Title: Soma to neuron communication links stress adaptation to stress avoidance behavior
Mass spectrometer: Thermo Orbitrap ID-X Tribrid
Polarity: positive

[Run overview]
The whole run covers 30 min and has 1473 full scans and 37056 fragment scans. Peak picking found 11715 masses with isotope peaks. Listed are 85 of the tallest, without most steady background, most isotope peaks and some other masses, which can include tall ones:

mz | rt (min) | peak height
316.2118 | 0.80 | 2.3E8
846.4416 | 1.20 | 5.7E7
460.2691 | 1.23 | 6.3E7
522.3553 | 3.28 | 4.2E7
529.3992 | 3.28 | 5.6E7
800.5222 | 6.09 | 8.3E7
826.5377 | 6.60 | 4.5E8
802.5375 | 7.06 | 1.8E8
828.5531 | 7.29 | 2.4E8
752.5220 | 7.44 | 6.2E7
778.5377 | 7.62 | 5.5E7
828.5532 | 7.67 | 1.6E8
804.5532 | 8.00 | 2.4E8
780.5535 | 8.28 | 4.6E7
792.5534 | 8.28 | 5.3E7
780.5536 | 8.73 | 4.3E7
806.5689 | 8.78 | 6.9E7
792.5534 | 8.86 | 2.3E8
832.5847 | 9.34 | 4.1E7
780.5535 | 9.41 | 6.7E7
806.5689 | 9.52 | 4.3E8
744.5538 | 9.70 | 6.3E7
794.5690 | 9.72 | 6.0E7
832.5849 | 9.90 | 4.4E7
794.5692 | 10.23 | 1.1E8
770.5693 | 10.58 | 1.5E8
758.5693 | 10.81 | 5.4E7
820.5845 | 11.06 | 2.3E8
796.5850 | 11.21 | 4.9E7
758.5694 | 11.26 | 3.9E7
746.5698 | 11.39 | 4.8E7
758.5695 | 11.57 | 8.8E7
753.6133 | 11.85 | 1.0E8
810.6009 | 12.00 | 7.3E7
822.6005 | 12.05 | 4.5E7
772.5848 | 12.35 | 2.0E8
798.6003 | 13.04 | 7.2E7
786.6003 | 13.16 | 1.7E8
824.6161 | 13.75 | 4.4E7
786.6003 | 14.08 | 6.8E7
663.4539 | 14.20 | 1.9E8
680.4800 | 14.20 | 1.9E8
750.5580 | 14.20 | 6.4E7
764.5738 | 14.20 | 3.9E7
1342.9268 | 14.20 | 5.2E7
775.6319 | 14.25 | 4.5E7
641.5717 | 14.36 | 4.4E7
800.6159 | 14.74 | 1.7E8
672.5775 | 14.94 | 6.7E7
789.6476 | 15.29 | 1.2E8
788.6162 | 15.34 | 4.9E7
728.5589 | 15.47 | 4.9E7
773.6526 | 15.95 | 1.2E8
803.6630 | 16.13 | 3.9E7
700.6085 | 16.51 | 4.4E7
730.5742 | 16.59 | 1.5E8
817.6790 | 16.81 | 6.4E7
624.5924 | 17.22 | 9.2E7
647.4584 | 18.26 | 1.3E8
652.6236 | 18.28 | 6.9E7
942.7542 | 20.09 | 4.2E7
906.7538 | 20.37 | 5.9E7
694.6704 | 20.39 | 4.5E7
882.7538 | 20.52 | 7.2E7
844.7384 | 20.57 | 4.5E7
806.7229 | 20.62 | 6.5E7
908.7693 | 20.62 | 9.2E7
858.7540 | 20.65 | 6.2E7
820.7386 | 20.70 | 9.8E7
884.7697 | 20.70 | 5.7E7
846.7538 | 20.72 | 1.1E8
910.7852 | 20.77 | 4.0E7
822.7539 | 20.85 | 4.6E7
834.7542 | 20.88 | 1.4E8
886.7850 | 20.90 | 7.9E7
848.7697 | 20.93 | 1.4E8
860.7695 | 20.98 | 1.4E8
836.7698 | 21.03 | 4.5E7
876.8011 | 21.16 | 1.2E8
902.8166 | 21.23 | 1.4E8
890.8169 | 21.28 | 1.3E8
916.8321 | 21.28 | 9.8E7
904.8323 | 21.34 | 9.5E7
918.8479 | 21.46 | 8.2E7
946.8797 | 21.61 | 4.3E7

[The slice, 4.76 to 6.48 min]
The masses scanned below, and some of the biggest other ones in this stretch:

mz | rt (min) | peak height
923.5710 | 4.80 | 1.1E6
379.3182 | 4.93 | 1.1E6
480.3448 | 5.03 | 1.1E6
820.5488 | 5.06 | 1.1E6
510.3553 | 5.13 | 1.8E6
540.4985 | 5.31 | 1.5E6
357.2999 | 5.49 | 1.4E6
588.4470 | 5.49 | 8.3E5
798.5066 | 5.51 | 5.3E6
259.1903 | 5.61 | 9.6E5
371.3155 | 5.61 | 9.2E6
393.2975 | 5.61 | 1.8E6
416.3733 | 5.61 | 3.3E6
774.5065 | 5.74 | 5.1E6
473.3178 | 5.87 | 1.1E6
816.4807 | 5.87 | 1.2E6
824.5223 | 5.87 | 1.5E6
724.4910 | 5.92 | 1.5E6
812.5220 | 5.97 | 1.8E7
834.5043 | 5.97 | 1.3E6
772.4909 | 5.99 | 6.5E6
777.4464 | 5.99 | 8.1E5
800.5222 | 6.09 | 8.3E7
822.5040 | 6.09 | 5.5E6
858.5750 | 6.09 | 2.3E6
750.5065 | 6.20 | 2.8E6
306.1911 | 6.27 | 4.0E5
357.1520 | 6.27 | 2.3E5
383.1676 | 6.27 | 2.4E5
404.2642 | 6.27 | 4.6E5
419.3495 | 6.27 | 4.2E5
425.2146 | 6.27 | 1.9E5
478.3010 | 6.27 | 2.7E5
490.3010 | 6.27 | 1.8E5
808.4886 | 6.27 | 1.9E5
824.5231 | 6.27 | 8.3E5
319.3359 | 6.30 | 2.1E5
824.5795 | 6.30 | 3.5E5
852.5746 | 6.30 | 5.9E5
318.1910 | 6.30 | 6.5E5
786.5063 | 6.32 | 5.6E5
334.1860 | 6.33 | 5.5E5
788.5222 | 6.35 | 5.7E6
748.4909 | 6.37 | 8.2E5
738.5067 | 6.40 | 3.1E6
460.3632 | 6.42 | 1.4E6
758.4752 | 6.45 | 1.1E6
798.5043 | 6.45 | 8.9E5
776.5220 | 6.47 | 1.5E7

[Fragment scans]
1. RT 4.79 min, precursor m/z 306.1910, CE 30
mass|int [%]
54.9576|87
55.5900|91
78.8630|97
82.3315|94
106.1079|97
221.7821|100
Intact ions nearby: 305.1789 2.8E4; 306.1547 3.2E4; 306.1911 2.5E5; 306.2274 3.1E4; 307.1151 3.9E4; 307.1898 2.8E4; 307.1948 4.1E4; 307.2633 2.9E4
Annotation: Ion formula C14H28NO6+; adduct and structure open. This scan alone may not settle the call. Much of the strong signal is not assigned to this ion.

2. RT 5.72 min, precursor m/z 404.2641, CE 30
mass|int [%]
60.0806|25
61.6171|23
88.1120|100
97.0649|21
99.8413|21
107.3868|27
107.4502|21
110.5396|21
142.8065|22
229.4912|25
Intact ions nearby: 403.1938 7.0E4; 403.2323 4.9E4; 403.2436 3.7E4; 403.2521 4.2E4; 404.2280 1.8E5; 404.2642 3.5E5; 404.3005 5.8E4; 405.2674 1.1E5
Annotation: Tentative composition C20H38NO7+. This scan alone may not settle the call. Much of the strong signal is not assigned to this ion.

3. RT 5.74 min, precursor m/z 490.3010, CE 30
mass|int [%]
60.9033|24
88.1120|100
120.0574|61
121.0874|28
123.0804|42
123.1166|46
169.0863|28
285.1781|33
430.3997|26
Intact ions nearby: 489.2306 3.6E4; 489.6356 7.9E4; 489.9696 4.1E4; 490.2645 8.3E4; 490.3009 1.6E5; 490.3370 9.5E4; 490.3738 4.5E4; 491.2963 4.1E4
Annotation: By mass alone: 123.1166 C9H15+, 123.0804 C8H11O+, 88.1120 C5H14N+. The spectrum may be mixed.

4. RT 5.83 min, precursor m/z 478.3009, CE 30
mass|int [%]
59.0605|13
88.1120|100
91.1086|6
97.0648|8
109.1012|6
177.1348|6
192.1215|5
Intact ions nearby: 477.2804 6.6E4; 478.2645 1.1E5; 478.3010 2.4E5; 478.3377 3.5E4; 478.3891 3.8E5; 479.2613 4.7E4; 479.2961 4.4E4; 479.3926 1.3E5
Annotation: By mass alone: 109.1012 C8H13+, 97.0648 C6H9O+, 88.1120 C5H14N+, 59.0605 C2H7N2+. The spectrum may be mixed.

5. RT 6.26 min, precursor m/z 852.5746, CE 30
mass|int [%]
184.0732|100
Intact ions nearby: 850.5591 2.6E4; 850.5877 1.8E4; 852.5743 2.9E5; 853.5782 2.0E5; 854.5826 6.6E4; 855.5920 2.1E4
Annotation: Ion formula C47H83NO10P+; adduct and structure open.
Annotated peaks:
- 184.0732 C5H15NO4P+

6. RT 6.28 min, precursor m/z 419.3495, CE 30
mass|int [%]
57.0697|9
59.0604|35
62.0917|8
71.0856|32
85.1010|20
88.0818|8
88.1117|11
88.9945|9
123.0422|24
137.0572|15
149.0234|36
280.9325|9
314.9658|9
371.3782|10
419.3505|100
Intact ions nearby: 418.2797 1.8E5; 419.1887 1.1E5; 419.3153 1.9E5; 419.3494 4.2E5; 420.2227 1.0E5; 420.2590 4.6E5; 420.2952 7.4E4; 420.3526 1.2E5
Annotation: By mass alone: 88.1117 C5H14N+, 85.1010 C6H13+, 71.0856 C5H11+, 59.0604 C2H7N2+, 57.0697 C4H9+. The spectrum may be mixed.

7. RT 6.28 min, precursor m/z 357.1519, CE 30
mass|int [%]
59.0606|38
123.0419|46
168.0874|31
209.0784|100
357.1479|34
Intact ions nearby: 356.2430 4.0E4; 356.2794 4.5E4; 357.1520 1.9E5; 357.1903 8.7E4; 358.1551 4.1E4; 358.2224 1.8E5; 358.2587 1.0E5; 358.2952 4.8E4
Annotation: Tentative composition C15H26NaO8+. This scan alone may not settle the call. The spectrum may be mixed.
Annotated peaks:
- 357.1479 C15H26NaO8+ (precursor)
- 209.0784 C9H14NaO4+
- 123.0419 C5H8NaO2+

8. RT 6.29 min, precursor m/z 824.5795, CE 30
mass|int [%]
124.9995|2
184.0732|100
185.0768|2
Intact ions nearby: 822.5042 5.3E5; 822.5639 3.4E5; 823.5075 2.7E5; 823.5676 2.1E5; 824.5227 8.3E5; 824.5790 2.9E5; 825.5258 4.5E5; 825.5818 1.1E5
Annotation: Likely the lipid PC 38:5;O (C46H82NO9P, [M+H]+). The spectrum may be mixed.
Annotated peaks:
- 184.0732 C5H15NO4P+

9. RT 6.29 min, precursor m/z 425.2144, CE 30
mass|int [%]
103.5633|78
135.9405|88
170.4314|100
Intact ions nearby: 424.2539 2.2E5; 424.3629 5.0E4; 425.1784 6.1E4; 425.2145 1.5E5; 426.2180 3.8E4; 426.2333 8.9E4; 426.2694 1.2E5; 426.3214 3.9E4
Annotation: Tentative composition C20H34NaO8+. This ion alone may not settle the call. Much of the strong signal is not assigned to this ion.

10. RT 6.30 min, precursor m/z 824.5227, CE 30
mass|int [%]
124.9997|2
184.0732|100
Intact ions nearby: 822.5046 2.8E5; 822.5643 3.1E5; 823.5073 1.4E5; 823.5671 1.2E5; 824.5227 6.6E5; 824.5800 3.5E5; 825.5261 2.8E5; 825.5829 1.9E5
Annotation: Tentative composition C46H76NNaO8P+. Class: Glycerophospholipids. This scan alone may not settle the call.

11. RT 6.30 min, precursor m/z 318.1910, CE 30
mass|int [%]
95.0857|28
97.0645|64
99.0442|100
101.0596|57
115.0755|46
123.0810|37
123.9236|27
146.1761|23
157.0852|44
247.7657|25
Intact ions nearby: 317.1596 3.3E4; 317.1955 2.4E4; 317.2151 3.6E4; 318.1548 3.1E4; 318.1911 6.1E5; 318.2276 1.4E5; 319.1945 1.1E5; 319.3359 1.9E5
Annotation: Ion C15H28NO6+, likely [M+NH4]+ of C15H24O6; structure open.
Annotated peaks:
- 157.0852 C8H13O3+
- 123.0810 C8H11O+
- 115.0755 C6H11O2+
- 101.0596 C5H9O2+
- 99.0442 C5H7O2+
- 97.0645 C6H9O+
- 95.0857 C7H11+

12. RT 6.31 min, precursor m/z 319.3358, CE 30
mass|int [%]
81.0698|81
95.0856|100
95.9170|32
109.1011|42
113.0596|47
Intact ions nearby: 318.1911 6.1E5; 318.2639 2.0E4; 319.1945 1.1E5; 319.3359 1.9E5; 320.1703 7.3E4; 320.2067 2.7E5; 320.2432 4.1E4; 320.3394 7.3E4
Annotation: Ion formula C23H43+; adduct and structure open.
Annotated peaks:
- 109.1011 C8H13+
- 95.0856 C7H11+
- 81.0698 C6H9+

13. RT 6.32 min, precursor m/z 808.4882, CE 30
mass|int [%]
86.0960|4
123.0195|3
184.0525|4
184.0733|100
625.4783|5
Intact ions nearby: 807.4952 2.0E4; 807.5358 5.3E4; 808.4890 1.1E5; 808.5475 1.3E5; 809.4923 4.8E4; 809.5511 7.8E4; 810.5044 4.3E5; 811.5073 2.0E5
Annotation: Ion formula C45H72NNaO8P+; adduct and structure open. Class: Glycerophospholipids. This ion alone may not settle the call.
Annotated peaks:
- 86.0960 C5H12N+

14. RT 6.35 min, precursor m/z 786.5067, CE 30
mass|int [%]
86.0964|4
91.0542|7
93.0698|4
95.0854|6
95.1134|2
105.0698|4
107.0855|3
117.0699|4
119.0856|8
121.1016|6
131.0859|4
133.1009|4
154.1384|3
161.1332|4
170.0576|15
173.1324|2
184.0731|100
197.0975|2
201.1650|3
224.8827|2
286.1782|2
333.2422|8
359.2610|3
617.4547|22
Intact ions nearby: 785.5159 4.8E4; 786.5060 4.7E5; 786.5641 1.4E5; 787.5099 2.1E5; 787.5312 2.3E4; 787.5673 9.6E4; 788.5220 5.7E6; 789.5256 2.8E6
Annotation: Ion formula C45H73NO8P+; adduct and structure open. Class: Glycerophospholipids.
Annotated peaks:
- 333.2422 C21H33O3+
- 184.0731 C5H15NO4P+
- 170.0576 C4H13NO4P+
- 121.1016 C9H13+
- 119.0856 C9H11+
- 117.0699 C9H9+
- 95.0854 C7H11+
- 93.0698 C7H9+
- 91.0542 C7H7+

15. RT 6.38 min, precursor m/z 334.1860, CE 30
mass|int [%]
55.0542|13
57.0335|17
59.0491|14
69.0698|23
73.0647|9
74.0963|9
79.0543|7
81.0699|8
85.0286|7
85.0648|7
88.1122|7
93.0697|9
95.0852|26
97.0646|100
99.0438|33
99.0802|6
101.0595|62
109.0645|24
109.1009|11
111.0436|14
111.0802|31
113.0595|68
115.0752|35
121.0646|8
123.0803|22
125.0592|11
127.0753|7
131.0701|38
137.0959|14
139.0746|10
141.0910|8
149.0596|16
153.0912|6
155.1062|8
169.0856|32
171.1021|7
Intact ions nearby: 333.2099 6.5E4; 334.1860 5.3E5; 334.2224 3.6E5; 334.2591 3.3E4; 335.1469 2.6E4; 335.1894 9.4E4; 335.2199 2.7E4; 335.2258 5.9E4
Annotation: Ion formula C15H28NO7+; adduct and structure open.
Annotated peaks:
- 171.1021 C9H15O3+
- 169.0856 C9H13O3+
- 155.1062 C9H15O2+
- 153.0912 C9H13O2+
- 149.0596 C9H9O2+
- 141.0910 C8H13O2+
- 139.0746 C8H11O2+
- 137.0959 C9H13O+
- 131.0701 C6H11O3+
- 127.0753 C7H11O2+
- 125.0592 C7H9O2+
- 123.0803 C8H11O+
- 121.0646 C8H9O+
- 115.0752 C6H11O2+
- 113.0595 C6H9O2+
- 111.0802 C7H11O+
- 111.0436 C6H7O2+
- 109.1009 C8H13+
- 109.0645 C7H9O+
- 101.0595 C5H9O2+
- 99.0802 C6H11O+
- 99.0438 C5H7O2+
- 97.0646 C6H9O+
- 95.0852 C7H11+
- 93.0697 C7H9+
- 85.0648 C5H9O+
- 85.0286 C4H5O2+
- 81.0699 C6H9+
- 79.0543 C6H7+
- 73.0647 C4H9O+
- 69.0698 C5H9+
- 59.0491 C3H7O+
- 57.0335 C3H5O+
- 55.0542 C4H7+

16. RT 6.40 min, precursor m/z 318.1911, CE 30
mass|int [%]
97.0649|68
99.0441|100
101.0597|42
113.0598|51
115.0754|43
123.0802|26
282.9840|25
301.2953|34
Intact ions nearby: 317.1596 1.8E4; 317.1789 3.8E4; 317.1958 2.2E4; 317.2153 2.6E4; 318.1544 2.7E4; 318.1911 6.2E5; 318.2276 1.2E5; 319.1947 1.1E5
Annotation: Tentative composition C15H28NO6+.
Annotated peaks:
- 123.0802 C8H11O+
- 115.0754 C6H11O2+
- 113.0598 C6H9O2+
- 101.0597 C5H9O2+
- 99.0441 C5H7O2+
- 97.0649 C6H9O+

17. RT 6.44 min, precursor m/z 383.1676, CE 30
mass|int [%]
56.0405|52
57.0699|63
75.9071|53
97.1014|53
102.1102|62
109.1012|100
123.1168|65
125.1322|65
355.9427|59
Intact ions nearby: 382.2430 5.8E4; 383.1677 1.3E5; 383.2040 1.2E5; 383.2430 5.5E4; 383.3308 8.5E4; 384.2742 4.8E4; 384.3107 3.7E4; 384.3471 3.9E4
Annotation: Ion formula C17H28NaO8+; adduct and structure open. This ion alone may not settle the call.
Annotated peaks:
- 125.1322 C9H17+
- 123.1168 C9H15+
- 109.1012 C8H13+
- 97.1014 C7H13+
- 57.0699 C4H9+

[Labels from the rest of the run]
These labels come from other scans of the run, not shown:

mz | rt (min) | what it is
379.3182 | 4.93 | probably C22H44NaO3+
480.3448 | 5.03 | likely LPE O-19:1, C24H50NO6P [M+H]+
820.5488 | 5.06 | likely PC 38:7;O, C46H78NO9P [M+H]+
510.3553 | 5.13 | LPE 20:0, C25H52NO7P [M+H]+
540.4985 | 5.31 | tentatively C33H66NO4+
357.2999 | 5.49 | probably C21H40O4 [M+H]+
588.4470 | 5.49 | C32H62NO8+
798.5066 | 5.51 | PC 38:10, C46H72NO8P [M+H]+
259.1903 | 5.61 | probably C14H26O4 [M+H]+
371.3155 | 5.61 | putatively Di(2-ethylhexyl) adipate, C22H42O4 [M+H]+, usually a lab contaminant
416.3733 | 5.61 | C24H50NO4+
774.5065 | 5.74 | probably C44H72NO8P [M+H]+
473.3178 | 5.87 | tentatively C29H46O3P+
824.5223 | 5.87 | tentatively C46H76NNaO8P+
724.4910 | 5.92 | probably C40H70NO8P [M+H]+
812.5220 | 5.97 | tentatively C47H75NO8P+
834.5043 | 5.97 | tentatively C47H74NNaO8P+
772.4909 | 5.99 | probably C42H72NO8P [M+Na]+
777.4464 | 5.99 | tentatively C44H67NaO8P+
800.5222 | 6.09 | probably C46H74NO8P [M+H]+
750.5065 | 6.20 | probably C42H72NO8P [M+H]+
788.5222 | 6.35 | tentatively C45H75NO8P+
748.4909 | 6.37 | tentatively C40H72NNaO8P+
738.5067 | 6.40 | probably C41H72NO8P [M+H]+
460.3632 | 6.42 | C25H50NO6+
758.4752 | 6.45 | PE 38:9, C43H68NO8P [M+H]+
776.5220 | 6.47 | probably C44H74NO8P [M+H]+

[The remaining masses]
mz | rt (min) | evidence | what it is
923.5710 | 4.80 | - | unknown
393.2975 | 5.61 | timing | probably [M+Na]+ of the molecule that gives 371.3155 (putatively Di(2-ethylhexyl) adipate), usually a lab contaminant
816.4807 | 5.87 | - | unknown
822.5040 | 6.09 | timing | probably [M+Na]+ of the molecule that gives 800.5222 (C46H74NO8P)
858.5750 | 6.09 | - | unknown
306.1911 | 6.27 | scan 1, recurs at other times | probably C14H28NO6+ (the spectrum may be mixed) (perhaps background, or a peak's tail)
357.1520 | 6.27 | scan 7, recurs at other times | tentatively C15H26NaO8+ (the spectrum may be mixed) (perhaps background, or a peak's tail)
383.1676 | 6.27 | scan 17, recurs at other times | probably C17H28NaO8+ (perhaps background, or a peak's tail)
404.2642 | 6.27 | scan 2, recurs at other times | tentatively C20H38NO7+ (the spectrum may be mixed) (perhaps background, or a peak's tail)
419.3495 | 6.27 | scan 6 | unknown
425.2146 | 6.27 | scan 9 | tentatively C20H34NaO8+ (the spectrum may be mixed)
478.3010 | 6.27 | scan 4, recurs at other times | unknown (perhaps background, or a peak's tail)
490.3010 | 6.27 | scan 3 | unknown
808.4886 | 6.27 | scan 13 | probably C45H72NNaO8P+
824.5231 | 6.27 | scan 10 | tentatively C46H76NNaO8P+
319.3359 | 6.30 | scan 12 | C23H43+
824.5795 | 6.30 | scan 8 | likely PC 38:5;O, C46H82NO9P [M+H]+ (the spectrum may be mixed)
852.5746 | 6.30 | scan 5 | C47H83NO10P+
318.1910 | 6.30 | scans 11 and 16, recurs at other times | probably C15H24O6 [M+NH4]+ (perhaps background, or a peak's tail)
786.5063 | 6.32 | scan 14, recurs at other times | C45H73NO8P+ (perhaps background, or a peak's tail)
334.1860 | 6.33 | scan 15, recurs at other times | C15H28NO7+ (perhaps background, or a peak's tail)
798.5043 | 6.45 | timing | probably [M+Na]+ of the molecule that gives 776.5220 (C44H74NO8P)

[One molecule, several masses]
- At 5.61 min, 2 masses probably come from one molecule, putatively Di(2-ethylhexyl) adipate (C22H42O4), usually a lab contaminant: 371.3155 [M+H]+ and 393.2975 [M+Na]+.
- At 6.09 min, 2 masses probably come from one molecule, C46H74NO8P: 800.5222 [M+H]+ and 822.5040 [M+Na]+.
- At 6.47 min, 2 masses probably come from one molecule, C44H74NO8P: 776.5220 [M+H]+ and 798.5043 [M+Na]+.